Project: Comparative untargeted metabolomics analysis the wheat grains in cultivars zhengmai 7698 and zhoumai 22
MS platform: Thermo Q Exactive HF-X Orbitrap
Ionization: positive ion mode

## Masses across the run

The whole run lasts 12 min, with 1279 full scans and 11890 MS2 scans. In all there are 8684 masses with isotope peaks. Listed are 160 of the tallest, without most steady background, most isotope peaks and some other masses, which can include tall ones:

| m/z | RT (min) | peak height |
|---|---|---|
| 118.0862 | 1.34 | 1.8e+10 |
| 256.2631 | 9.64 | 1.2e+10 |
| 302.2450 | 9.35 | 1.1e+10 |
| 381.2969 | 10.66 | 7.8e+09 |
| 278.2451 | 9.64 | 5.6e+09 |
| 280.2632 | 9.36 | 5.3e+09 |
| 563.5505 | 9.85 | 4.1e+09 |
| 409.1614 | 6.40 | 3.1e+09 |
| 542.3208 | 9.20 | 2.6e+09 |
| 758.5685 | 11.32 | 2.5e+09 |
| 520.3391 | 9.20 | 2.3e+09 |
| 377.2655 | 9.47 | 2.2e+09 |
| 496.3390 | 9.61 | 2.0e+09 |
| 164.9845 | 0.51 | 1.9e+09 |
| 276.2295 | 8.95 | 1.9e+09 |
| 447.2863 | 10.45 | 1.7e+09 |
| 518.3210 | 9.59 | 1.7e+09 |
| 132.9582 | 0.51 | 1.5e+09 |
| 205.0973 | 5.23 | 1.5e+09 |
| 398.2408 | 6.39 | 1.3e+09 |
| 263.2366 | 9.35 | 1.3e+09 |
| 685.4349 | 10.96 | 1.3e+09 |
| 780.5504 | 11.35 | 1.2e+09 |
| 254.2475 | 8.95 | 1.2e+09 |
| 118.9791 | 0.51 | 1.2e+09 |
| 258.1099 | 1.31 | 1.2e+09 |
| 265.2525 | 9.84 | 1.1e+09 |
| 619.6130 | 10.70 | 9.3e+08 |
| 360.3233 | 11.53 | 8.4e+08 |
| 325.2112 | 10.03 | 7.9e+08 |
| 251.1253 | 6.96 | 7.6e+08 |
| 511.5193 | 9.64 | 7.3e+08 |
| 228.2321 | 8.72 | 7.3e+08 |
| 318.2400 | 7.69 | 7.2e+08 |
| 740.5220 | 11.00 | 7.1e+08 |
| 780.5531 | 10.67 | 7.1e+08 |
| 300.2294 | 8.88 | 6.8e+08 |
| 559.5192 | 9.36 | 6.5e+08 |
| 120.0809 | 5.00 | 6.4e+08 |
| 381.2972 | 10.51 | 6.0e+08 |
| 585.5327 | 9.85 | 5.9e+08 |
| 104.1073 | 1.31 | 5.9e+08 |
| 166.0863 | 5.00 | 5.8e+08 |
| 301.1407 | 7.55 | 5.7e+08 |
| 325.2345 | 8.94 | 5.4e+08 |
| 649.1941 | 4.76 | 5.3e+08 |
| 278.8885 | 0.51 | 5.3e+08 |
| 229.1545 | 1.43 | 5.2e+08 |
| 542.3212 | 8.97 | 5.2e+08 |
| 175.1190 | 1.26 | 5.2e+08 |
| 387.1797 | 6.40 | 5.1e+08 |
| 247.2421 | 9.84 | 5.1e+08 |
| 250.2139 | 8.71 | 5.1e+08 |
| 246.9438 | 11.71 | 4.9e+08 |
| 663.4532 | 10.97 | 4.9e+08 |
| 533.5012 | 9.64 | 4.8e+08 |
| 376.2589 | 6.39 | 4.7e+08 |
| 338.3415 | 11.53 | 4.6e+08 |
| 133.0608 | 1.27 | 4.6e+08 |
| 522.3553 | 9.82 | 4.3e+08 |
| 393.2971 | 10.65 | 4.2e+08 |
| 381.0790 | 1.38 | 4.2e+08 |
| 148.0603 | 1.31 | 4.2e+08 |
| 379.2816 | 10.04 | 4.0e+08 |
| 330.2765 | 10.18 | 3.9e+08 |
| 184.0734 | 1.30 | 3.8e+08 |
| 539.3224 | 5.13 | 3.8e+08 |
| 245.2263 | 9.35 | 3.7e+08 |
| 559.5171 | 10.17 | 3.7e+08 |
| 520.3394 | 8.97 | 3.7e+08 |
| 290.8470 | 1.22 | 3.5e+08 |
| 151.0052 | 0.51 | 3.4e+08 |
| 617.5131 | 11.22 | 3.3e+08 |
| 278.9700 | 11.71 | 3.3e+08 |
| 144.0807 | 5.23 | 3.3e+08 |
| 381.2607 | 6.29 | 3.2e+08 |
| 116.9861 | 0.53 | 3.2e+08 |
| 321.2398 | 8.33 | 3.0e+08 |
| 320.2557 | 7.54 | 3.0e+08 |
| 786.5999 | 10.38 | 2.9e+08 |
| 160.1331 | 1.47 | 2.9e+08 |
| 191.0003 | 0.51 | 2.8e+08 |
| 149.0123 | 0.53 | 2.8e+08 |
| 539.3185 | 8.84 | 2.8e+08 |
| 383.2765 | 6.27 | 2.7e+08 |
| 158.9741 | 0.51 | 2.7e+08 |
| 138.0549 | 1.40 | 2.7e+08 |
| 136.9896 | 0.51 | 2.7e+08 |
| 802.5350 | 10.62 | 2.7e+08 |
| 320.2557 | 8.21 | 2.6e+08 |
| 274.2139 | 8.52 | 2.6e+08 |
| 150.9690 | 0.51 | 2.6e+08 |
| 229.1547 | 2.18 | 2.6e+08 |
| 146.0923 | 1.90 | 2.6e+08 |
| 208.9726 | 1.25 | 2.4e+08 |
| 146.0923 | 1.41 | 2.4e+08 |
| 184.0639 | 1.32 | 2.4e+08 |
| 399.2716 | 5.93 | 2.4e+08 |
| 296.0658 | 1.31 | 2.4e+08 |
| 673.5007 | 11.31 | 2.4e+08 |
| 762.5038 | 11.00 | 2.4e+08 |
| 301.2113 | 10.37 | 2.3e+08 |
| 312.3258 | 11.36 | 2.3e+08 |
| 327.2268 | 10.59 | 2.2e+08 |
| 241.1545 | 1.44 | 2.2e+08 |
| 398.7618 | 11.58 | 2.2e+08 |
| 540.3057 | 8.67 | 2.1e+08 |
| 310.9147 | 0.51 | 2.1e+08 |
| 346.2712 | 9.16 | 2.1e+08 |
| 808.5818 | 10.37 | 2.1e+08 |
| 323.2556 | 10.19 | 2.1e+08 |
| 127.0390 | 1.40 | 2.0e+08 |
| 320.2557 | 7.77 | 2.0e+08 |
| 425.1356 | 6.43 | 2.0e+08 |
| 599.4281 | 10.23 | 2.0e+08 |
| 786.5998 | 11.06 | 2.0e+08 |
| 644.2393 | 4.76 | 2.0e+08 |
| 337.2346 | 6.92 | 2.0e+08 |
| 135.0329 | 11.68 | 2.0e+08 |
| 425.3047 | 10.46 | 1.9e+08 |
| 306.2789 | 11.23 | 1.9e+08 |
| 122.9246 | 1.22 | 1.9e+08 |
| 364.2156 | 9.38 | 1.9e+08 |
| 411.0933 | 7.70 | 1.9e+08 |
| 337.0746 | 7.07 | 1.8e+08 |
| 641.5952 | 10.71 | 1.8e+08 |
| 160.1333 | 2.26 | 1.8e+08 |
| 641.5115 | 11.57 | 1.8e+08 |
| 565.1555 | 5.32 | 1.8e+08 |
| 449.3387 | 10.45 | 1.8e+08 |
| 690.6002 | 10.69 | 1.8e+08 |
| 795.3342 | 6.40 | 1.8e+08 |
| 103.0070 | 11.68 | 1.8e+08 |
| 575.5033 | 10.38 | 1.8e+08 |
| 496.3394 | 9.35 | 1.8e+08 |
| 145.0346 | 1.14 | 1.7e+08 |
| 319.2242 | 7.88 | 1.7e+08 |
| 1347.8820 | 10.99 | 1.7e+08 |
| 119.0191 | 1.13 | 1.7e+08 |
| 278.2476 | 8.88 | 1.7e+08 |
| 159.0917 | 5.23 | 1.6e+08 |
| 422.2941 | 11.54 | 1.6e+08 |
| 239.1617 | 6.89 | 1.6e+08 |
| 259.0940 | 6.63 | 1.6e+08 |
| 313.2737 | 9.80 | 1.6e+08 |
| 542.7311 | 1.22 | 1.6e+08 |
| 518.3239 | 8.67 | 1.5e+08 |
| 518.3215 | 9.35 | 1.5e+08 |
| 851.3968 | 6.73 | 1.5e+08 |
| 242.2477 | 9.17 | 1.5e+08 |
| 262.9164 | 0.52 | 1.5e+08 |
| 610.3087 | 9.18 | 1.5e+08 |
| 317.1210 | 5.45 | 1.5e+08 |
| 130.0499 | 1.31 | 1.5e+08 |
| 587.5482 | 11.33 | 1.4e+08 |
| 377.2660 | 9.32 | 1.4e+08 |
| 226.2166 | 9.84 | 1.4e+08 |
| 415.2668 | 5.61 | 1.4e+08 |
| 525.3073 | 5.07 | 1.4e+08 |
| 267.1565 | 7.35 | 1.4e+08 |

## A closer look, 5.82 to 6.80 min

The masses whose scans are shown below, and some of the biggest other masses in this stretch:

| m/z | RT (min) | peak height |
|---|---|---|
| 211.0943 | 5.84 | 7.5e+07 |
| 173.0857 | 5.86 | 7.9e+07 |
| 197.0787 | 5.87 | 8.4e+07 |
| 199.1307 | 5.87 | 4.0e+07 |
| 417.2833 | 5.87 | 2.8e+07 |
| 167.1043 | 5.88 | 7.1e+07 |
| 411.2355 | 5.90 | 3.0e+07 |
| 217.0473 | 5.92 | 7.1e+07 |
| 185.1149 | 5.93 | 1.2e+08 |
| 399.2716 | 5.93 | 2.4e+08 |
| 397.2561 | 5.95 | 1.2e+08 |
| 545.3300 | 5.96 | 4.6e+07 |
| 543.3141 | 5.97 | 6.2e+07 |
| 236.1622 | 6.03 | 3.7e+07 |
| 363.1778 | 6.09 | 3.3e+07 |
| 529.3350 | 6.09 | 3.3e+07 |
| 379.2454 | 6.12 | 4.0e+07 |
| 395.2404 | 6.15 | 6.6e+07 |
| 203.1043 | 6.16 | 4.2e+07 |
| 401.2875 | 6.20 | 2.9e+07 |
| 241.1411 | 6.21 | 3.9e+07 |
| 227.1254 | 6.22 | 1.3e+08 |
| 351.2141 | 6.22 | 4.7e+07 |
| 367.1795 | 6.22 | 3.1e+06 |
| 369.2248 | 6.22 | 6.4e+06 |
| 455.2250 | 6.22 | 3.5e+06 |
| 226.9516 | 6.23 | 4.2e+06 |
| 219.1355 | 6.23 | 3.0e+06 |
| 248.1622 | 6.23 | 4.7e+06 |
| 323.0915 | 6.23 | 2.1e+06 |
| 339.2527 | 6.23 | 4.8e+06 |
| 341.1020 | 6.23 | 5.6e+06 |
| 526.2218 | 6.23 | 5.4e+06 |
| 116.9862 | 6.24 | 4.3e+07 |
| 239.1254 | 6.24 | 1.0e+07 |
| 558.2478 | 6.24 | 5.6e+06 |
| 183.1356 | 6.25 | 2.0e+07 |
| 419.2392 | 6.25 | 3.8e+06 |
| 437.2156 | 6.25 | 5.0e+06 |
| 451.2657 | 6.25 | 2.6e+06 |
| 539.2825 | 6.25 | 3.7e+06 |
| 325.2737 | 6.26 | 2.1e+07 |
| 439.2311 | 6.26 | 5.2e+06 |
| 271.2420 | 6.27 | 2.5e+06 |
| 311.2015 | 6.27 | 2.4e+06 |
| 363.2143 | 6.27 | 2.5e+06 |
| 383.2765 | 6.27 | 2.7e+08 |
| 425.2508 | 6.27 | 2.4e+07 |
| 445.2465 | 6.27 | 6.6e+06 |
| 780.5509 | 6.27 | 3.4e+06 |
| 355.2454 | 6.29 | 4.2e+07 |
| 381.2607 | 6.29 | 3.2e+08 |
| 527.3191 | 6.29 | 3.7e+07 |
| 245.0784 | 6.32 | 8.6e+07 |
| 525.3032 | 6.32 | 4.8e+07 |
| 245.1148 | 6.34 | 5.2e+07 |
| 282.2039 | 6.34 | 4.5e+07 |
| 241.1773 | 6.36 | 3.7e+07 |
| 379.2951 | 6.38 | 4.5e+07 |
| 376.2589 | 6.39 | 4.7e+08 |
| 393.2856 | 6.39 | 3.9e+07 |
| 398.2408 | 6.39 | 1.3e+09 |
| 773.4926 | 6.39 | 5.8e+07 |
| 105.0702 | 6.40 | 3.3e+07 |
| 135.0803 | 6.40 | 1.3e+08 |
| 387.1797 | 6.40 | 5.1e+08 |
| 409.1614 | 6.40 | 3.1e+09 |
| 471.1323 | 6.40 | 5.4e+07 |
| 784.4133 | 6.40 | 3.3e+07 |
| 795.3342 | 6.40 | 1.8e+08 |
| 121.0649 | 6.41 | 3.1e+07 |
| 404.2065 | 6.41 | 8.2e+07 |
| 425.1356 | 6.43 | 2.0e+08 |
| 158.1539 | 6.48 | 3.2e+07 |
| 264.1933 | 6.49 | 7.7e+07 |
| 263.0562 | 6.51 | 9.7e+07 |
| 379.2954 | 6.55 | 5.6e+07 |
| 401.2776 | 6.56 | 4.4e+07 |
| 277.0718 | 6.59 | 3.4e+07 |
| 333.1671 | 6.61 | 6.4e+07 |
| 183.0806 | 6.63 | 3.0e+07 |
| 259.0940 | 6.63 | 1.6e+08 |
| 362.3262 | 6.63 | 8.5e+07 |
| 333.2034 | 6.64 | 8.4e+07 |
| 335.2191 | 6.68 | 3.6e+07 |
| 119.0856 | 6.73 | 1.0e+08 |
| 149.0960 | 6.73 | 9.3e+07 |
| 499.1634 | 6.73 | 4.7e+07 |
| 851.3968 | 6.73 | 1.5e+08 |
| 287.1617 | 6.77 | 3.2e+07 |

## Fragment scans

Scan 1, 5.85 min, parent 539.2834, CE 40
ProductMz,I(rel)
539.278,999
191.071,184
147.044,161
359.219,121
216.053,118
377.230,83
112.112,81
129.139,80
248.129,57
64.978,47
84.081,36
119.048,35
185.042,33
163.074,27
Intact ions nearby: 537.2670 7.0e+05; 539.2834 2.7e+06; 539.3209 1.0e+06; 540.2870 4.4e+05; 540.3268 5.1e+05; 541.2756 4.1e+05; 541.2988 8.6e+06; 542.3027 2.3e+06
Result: Neutral losses: C6H12O6 to 359.219. Low-mass fragments fit 129.139 C7H17N2+, 112.112 C7H14N+, 84.081 C5H10N+. Commonly read as 84.081 (lysine or pipecolate immonium), though other structures fit. No formula scored well. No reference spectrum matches.

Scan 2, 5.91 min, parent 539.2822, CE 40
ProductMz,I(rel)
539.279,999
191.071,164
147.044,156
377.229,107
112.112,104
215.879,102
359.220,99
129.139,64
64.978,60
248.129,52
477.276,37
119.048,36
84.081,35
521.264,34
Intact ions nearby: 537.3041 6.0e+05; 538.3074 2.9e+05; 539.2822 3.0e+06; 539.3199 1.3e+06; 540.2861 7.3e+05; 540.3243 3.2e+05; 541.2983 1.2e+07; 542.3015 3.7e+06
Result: Neutral losses: C6H10O5 to 377.229, C6H12O6 to 359.220. Low-mass fragments fit 129.139 C7H17N2+, 112.112 C7H14N+, 84.081 C5H10N+. Commonly read as 84.081 (lysine or pipecolate immonium), though other structures fit. Tentative formulas, best first: C22H44N4O9P+, score 0.31. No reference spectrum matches.

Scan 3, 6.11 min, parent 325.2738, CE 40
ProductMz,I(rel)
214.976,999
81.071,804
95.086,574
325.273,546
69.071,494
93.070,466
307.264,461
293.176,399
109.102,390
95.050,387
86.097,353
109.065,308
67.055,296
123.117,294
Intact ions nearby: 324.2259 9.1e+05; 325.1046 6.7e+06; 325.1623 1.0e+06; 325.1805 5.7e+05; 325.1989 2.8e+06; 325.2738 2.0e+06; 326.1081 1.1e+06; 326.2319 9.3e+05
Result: Neutral losses: H2O to 307.264. Low-mass fragments fit 109.102 C8H13+, 95.086 C7H11+, 93.070 C7H9+, 81.071 C6H9+, 69.071 C5H9+. No formula scored well. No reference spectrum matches. The spectrum may be mixed.

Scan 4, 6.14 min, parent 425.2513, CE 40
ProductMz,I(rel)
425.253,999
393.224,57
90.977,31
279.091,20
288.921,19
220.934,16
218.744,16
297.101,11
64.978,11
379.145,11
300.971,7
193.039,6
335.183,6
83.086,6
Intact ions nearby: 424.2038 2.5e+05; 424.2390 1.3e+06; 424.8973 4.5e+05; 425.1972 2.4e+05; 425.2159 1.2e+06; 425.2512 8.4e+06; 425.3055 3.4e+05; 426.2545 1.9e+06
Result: Fragment formulas: 393.224 C20H34NaO6+, 335.183 C17H28NaO5+, 83.086 C6H11+. Tentative composition C21H38NaO7+.

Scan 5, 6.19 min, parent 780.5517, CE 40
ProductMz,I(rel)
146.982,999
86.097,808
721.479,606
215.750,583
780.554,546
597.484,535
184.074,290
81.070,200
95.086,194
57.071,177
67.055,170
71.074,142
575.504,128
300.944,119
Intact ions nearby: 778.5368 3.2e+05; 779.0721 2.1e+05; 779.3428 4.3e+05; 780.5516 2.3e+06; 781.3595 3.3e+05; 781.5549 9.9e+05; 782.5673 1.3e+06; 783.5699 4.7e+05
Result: Fragment formulas: 721.479 C39H71NaO8P+, 146.982 C2H5NaO4P+, 86.097 C5H12N+. Ion C42H80NNaO8P+, likely [M+Na]+ of C42H80NO8P; structure open. (p = 0.95)

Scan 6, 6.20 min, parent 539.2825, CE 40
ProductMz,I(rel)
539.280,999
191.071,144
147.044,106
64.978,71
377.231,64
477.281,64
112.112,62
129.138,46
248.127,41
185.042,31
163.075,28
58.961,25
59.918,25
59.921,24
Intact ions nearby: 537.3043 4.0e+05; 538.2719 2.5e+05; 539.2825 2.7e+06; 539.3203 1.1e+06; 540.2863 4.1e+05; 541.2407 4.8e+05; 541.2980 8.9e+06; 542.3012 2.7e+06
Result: Neutral losses: C6H10O5 to 377.231. Low-mass fragments fit 112.112 C7H14N+. Tentative formulas, best first: C22H44N4O9P+, score 0.37; C26H44N4O4PS+, score 0.27. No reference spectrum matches.

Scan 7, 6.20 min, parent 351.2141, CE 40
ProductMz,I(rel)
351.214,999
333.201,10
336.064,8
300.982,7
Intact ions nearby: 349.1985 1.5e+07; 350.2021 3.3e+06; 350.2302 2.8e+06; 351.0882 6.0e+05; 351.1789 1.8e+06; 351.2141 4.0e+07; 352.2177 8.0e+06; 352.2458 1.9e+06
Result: Tentative composition C18H32NaO5+. Another ion of the same compound would help confirm this.

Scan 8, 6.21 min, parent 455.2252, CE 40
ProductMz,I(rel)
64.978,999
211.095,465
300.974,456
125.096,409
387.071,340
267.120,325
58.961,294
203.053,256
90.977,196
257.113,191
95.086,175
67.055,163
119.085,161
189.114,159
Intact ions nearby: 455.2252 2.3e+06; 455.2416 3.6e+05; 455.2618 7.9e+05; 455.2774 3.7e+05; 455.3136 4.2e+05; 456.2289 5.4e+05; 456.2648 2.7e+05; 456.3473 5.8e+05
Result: Low-mass fragments fit 119.085 C9H11+, 95.086 C7H11+, 67.055 C5H7+. No formula scored well. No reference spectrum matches.

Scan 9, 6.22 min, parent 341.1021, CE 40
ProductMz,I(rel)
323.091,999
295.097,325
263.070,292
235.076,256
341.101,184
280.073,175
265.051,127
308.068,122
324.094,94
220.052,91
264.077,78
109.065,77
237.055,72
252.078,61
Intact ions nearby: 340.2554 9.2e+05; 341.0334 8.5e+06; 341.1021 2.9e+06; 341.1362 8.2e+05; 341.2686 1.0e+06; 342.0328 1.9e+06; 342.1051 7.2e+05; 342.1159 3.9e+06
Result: Neutral losses: H2O to 323.091, CH2O2 to 295.097. Fragment formulas: 323.091 C19H15O5+, 295.097 C18H15O4+. Ion C19H17O6+, likely [M+H]+ of C19H16O6; structure open. (p = 0.84) The spectrum may be mixed.
Possible structures for C19H16O6 [M+H]+ (probability): COc1cc(-c2c(O)c(C=O)cc3ccc(O)c(OC)c23)ccc1O 0.07; COc1cc(-c2cc3cc(C=CC(=O)O)cc(OC)c3o2)ccc1O 0.05; COc1ccc(-c2cc3cc(C=CC(=O)O)cc(OC)c3o2)cc1O 0.03; not listed 0.85

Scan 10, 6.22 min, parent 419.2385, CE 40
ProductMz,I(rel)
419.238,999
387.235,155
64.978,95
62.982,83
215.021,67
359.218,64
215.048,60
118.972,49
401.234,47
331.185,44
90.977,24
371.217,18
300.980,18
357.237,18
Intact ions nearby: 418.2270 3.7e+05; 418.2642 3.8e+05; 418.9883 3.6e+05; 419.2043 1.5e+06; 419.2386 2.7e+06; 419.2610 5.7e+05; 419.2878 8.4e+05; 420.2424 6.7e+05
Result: Neutral losses: C2H4O2 to 359.218. No formula scored well. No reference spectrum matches. The spectrum may be mixed.

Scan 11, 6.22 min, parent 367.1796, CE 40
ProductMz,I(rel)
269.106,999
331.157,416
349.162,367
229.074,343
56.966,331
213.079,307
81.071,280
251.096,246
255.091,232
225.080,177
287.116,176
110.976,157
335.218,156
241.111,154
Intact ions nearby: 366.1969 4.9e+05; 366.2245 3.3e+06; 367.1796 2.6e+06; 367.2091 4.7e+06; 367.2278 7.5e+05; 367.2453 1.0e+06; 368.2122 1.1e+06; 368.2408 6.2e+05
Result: Low-mass fragments fit 81.071 C6H9+. No formula scored well. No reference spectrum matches. The spectrum may be mixed.

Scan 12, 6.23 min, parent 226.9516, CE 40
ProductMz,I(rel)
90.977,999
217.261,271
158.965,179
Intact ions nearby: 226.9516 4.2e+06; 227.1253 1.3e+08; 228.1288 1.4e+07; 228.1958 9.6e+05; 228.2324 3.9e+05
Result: Likely salt cluster ion. This scan alone may not settle the call. (p = 0.95) The spectrum may be mixed.

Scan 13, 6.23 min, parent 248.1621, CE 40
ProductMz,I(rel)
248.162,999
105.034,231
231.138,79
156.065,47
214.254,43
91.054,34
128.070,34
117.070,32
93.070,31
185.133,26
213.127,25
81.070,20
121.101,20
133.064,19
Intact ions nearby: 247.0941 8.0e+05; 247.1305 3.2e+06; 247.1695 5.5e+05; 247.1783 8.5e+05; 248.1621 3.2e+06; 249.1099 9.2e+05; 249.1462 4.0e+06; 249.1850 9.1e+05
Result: Tentative composition C13H23NNaO2+. Another ion of the same compound would help confirm this. (p = 0.86)

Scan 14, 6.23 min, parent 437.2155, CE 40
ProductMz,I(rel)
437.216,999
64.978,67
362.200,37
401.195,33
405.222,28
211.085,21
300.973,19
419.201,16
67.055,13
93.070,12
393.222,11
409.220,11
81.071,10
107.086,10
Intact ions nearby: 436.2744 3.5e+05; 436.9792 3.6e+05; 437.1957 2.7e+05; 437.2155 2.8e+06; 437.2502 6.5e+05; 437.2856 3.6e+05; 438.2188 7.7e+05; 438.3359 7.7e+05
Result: Neutral losses: 2 H2O to 401.195. Low-mass fragments fit 107.086 C8H11+, 93.070 C7H9+, 81.071 C6H9+, 67.055 C5H7+. No formula scored well. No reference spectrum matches.

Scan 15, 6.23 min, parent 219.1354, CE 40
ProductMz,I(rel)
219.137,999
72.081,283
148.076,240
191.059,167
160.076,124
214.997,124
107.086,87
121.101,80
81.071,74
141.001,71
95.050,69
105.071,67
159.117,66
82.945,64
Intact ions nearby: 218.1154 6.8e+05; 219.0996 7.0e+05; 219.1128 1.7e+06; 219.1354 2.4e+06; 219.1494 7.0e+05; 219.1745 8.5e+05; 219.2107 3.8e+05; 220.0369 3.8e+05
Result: The ion is C12H20NaO2+. Another ion of the same compound would help confirm this. The spectrum may be mixed.

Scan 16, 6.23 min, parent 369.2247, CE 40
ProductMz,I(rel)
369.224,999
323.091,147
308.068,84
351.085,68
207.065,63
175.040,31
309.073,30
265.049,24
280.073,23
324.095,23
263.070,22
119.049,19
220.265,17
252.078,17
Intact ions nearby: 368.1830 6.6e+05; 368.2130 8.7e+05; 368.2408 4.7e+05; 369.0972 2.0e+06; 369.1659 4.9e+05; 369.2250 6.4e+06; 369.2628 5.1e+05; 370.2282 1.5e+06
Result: Tentative composition C18H34NaO6+. Another ion of the same compound would help confirm this.

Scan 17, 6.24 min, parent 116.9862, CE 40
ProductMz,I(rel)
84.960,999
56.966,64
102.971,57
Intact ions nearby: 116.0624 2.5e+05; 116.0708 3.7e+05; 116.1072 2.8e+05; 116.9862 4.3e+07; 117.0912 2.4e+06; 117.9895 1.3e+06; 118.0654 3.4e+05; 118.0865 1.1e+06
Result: Likely inorganic or metal-containing ion. (p = 0.80)

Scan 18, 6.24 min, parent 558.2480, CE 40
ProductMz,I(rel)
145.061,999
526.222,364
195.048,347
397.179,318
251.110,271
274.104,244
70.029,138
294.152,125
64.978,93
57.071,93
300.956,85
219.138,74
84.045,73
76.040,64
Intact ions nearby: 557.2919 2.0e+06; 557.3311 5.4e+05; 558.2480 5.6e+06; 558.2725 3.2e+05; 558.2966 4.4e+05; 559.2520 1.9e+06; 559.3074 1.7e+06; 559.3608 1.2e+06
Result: Neutral losses: CH4O to 526.222. Low-mass fragments fit 145.061 C5H9N2O3+, 84.045 C4H6NO+, 76.040 C2H6NO2+, 70.029 C3H4NO+, 57.071 C4H9+. No formula scored well. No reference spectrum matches.

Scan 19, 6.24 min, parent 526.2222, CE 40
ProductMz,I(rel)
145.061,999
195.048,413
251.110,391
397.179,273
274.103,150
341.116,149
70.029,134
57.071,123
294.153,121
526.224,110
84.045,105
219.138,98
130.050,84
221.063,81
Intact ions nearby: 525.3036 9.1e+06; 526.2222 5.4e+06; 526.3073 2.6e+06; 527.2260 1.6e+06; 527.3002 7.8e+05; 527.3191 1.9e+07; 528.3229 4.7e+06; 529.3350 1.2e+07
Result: Neutral losses: C5H7NO3 to 397.179. Low-mass fragments fit 145.061 C5H9N2O3+, 130.050 C5H8NO3+, 84.045 C4H6NO+, 70.029 C3H4NO+, 57.071 C4H9+. Tentative formulas, best first: C24H36N3O8S+, score 0.11. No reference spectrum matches.

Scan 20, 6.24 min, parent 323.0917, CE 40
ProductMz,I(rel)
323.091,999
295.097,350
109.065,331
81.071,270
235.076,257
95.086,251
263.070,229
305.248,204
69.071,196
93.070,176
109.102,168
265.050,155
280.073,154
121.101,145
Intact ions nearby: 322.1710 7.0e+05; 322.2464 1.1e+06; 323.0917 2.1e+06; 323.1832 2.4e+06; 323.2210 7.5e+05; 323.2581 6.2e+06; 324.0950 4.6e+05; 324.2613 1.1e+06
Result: Elutes with scan 9, and the two masses fit one molecule, C19H16O6, as [M+H]+ there and [M+H-H2O]+ here. The ion is then C19H15O5+.

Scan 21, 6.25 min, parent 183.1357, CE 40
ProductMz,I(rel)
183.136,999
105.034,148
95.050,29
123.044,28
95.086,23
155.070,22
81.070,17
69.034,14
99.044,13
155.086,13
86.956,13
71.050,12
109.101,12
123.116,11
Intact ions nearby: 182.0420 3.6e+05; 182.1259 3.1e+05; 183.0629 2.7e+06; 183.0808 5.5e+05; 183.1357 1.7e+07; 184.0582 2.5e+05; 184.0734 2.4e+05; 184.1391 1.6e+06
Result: Low-mass fragments fit 109.101 C8H13+. No formula scored well. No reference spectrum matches.

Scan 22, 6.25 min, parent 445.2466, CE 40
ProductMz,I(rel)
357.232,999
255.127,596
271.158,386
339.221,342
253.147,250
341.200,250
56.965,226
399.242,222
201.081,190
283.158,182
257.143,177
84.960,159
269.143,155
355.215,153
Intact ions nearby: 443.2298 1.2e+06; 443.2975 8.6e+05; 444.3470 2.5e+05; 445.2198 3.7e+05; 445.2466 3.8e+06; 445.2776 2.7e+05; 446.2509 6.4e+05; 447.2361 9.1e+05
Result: Neutral losses: CH2O2 to 399.242. Tentative formulas, best first: C22H38ClN2O5+, score 0.18. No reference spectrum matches.

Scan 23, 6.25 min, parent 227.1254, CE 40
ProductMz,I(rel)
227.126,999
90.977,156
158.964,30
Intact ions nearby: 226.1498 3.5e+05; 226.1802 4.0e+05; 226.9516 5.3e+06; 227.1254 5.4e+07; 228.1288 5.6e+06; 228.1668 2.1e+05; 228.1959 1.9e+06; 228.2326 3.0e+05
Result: Tentative composition C10H20NaO4+. Another ion of the same compound would help confirm this.

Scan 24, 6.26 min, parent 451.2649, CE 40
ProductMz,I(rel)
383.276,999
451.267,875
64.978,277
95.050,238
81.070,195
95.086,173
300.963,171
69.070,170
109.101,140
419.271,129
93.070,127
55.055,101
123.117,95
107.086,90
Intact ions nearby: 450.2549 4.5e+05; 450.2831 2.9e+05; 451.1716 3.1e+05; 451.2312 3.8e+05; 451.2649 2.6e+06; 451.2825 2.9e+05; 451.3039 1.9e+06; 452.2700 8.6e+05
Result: Low-mass fragments fit 109.101 C8H13+, 95.086 C7H11+, 95.050 C6H7O+, 81.070 C6H9+, 69.070 C5H9+. Tentative formulas, best first: C20H39N2O9+, score 0.45. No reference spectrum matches. The spectrum may be mixed.

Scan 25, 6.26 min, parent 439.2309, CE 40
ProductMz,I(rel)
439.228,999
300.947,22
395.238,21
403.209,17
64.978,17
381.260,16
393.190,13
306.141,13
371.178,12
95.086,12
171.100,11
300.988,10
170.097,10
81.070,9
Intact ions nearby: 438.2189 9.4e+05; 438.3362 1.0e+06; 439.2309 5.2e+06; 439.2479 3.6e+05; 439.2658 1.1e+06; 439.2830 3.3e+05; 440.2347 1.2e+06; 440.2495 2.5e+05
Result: Neutral losses: C2H6O to 393.190. Low-mass fragments fit 170.097 C12H12N+, 95.086 C7H11+, 81.070 C6H9+. No formula scored well. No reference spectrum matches.

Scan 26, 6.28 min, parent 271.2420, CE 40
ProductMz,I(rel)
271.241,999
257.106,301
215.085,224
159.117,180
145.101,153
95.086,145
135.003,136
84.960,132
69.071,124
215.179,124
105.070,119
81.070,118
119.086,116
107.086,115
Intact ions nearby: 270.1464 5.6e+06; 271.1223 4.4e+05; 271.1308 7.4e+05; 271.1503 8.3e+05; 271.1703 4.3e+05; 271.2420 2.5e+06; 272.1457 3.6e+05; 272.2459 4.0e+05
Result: Neutral losses: C4H8 to 215.179. Low-mass fragments fit 159.117 C12H15+, 145.101 C11H13+, 105.070 C8H9+, 95.086 C7H11+, 69.071 C5H9+. No formula scored well. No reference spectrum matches. The spectrum may be mixed.

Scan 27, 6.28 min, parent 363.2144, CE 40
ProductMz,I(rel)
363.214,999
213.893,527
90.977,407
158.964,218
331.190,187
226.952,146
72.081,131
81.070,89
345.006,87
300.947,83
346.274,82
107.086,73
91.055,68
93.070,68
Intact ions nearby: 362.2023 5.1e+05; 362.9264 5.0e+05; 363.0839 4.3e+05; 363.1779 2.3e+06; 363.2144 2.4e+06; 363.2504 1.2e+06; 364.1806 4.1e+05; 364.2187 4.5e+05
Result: Neutral losses: CH4O to 331.190. The ion is C19H32NaO5+. Another ion of the same compound would help confirm this. The spectrum may be mixed.

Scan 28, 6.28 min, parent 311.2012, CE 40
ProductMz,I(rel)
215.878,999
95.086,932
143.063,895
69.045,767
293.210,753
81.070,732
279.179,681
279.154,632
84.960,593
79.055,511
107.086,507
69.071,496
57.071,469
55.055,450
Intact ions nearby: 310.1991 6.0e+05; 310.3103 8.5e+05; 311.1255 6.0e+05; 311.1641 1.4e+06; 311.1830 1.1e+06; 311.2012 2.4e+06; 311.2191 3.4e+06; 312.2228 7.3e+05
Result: Tentative composition C21H27O2+. This spectrum alone may not be enough to confirm it. (p = 0.63) The spectrum may be mixed.

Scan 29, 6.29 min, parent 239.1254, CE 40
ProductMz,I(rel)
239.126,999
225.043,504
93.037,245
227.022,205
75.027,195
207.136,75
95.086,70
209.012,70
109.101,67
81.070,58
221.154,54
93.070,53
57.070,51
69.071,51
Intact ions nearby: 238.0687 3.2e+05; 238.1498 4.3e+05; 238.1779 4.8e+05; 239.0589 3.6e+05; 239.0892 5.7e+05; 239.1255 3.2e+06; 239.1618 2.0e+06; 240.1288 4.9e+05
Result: Peaks explained: 109.101 C8H13+, 95.086 C7H11+. Ion C11H20NaO4+, likely [M+Na]+ of C11H20O4; structure open. The spectrum may be mixed.

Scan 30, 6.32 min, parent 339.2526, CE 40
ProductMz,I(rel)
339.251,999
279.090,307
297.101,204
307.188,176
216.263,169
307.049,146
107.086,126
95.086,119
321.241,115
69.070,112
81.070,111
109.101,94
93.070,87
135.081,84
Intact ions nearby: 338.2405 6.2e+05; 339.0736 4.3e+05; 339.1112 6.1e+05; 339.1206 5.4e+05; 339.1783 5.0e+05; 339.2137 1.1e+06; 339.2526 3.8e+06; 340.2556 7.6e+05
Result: Low-mass fragments fit 109.101 C8H13+, 107.086 C8H11+, 95.086 C7H11+, 81.070 C6H9+, 69.070 C5H9+. No formula scored well. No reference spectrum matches.

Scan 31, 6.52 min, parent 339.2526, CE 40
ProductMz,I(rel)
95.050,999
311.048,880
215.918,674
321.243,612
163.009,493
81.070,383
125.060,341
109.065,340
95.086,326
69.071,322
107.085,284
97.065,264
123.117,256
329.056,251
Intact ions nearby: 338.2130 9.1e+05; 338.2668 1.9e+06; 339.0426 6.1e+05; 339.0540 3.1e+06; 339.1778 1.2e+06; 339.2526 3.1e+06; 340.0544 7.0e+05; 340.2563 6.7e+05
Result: The ion is C20H35O4+. (p = 0.99)

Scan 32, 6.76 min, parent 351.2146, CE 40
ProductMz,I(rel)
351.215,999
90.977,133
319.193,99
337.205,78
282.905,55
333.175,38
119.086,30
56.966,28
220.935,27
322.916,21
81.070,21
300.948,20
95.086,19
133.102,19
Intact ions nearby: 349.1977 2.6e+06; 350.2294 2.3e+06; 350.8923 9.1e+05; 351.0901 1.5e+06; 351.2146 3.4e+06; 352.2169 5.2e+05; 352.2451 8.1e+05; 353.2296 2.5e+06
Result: Tentative composition C18H32NaO5+.

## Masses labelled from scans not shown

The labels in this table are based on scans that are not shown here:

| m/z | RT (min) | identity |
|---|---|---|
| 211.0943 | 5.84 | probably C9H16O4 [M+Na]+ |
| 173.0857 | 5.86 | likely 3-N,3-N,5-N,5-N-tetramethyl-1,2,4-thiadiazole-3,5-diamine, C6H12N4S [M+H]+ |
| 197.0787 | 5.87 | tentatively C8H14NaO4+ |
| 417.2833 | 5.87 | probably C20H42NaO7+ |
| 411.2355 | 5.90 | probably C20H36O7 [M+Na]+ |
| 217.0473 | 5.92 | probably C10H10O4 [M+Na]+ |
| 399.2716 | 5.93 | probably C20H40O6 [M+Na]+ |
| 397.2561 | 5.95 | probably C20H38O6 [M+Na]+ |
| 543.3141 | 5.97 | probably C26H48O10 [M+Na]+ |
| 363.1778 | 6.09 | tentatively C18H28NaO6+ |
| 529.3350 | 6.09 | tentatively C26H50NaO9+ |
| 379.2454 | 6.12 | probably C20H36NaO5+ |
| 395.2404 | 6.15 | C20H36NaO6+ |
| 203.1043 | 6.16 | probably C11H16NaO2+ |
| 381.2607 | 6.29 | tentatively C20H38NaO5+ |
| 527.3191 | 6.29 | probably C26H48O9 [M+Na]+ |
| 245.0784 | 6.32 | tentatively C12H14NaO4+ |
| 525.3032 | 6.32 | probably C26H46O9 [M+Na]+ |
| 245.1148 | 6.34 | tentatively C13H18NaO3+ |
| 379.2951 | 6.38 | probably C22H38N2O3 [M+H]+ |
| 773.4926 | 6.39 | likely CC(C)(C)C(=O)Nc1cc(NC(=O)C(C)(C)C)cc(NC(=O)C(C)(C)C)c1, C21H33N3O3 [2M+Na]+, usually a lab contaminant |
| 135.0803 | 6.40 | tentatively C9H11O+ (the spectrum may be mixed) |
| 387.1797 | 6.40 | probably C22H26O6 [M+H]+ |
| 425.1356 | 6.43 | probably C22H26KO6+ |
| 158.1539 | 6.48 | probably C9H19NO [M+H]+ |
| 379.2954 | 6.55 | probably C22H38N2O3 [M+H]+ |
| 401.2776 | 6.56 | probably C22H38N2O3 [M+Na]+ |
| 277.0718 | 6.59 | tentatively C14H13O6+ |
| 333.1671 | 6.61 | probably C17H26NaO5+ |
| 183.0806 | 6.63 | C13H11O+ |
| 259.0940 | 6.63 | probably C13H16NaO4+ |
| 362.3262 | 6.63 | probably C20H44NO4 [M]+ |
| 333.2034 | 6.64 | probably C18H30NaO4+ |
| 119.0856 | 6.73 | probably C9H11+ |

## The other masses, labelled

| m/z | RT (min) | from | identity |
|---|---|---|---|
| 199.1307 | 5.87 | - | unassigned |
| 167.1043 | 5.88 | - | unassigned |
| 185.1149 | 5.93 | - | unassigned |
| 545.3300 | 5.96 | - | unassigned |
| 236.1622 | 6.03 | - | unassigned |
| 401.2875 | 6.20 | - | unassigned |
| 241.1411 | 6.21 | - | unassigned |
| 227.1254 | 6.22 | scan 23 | tentatively C10H20NaO4+ |
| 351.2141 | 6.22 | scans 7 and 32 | tentatively C18H32NaO5+ |
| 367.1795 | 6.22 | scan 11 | unassigned |
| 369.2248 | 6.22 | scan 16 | tentatively C18H34NaO6+ |
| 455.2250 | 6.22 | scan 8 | unassigned |
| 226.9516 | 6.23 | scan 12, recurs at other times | probably a salt cluster ion (perhaps background, or a peak's tail) |
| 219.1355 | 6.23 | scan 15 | probably C12H20NaO2+ (the spectrum may be mixed) |
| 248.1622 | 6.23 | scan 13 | tentatively C13H23NNaO2+ |
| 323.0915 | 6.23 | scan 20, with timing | probably [M+H-H2O]+ of the molecule that gives 341.1020 (C19H16O6) |
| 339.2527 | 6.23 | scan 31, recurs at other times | C20H35O4+ (perhaps background, or a peak's tail) |
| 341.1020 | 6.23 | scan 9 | probably C19H16O6 [M+H]+ (the spectrum may be mixed) |
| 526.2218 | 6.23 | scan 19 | unassigned |
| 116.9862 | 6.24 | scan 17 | probably an inorganic or metal-containing ion |
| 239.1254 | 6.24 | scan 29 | probably C11H20O4 [M+Na]+ (the spectrum may be mixed) |
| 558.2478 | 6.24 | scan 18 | unassigned |
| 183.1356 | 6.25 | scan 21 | unassigned |
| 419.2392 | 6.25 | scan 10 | unassigned |
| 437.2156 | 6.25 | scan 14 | unassigned |
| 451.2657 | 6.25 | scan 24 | unassigned |
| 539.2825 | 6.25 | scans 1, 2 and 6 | unassigned |
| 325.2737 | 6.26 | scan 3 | unassigned |
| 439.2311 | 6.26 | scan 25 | unassigned |
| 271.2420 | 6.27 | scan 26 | unassigned |
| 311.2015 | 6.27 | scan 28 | tentatively C21H27O2+ (the spectrum may be mixed) |
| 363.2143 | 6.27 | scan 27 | probably C19H32NaO5+ (the spectrum may be mixed) |
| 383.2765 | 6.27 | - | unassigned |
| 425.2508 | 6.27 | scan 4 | tentatively C21H38NaO7+ |
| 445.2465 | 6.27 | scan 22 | unassigned |
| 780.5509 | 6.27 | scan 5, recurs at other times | probably C42H80NO8P [M+Na]+ (perhaps background, or a peak's tail) |
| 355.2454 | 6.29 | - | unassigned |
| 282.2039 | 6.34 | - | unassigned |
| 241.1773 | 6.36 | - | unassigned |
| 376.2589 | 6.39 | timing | probably [M+H]+ of the molecule that gives 773.4926 (C21H33N3O3), usually a lab contaminant |
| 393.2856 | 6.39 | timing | probably [M+NH4]+ of the molecule that gives 773.4926 (C21H33N3O3), usually a lab contaminant |
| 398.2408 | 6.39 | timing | probably [M+Na]+ of the molecule that gives 773.4926 (C21H33N3O3), usually a lab contaminant |
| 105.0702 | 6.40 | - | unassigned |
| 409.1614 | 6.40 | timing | probably [M+Na]+ of the molecule that gives 387.1797 (C22H26O6) |
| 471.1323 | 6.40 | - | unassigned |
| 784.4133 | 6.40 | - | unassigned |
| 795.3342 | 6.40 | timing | probably [2M+Na]+ of the molecule that gives 387.1797 (C22H26O6) |
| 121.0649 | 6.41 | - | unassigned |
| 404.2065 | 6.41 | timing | probably [M+NH4]+ of the molecule that gives 387.1797 (C22H26O6) |
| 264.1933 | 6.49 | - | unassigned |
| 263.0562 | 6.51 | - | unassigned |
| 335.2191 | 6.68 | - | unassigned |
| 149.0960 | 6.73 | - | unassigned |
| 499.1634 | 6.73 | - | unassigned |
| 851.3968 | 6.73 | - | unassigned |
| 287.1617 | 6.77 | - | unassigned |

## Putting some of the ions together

- At 6.23 min, 2 masses probably come from one molecule, C19H16O6: 341.1020 [M+H]+ and 323.0915 [M+H-H2O]+.
- At 6.39 min, 4 masses probably come from one molecule, likely CC(C)(C)C(=O)Nc1cc(NC(=O)C(C)(C)C)cc(NC(=O)C(C)(C)C)c1 (C21H33N3O3), usually a lab contaminant: 773.4926 [2M+Na]+, 376.2589 [M+H]+, 398.2408 [M+Na]+ and 393.2856 [M+NH4]+.
- At 6.40 min, 4 masses probably come from one molecule, C22H26O6: 387.1797 [M+H]+, 409.1614 [M+Na]+, 404.2065 [M+NH4]+ and 795.3342 [2M+Na]+.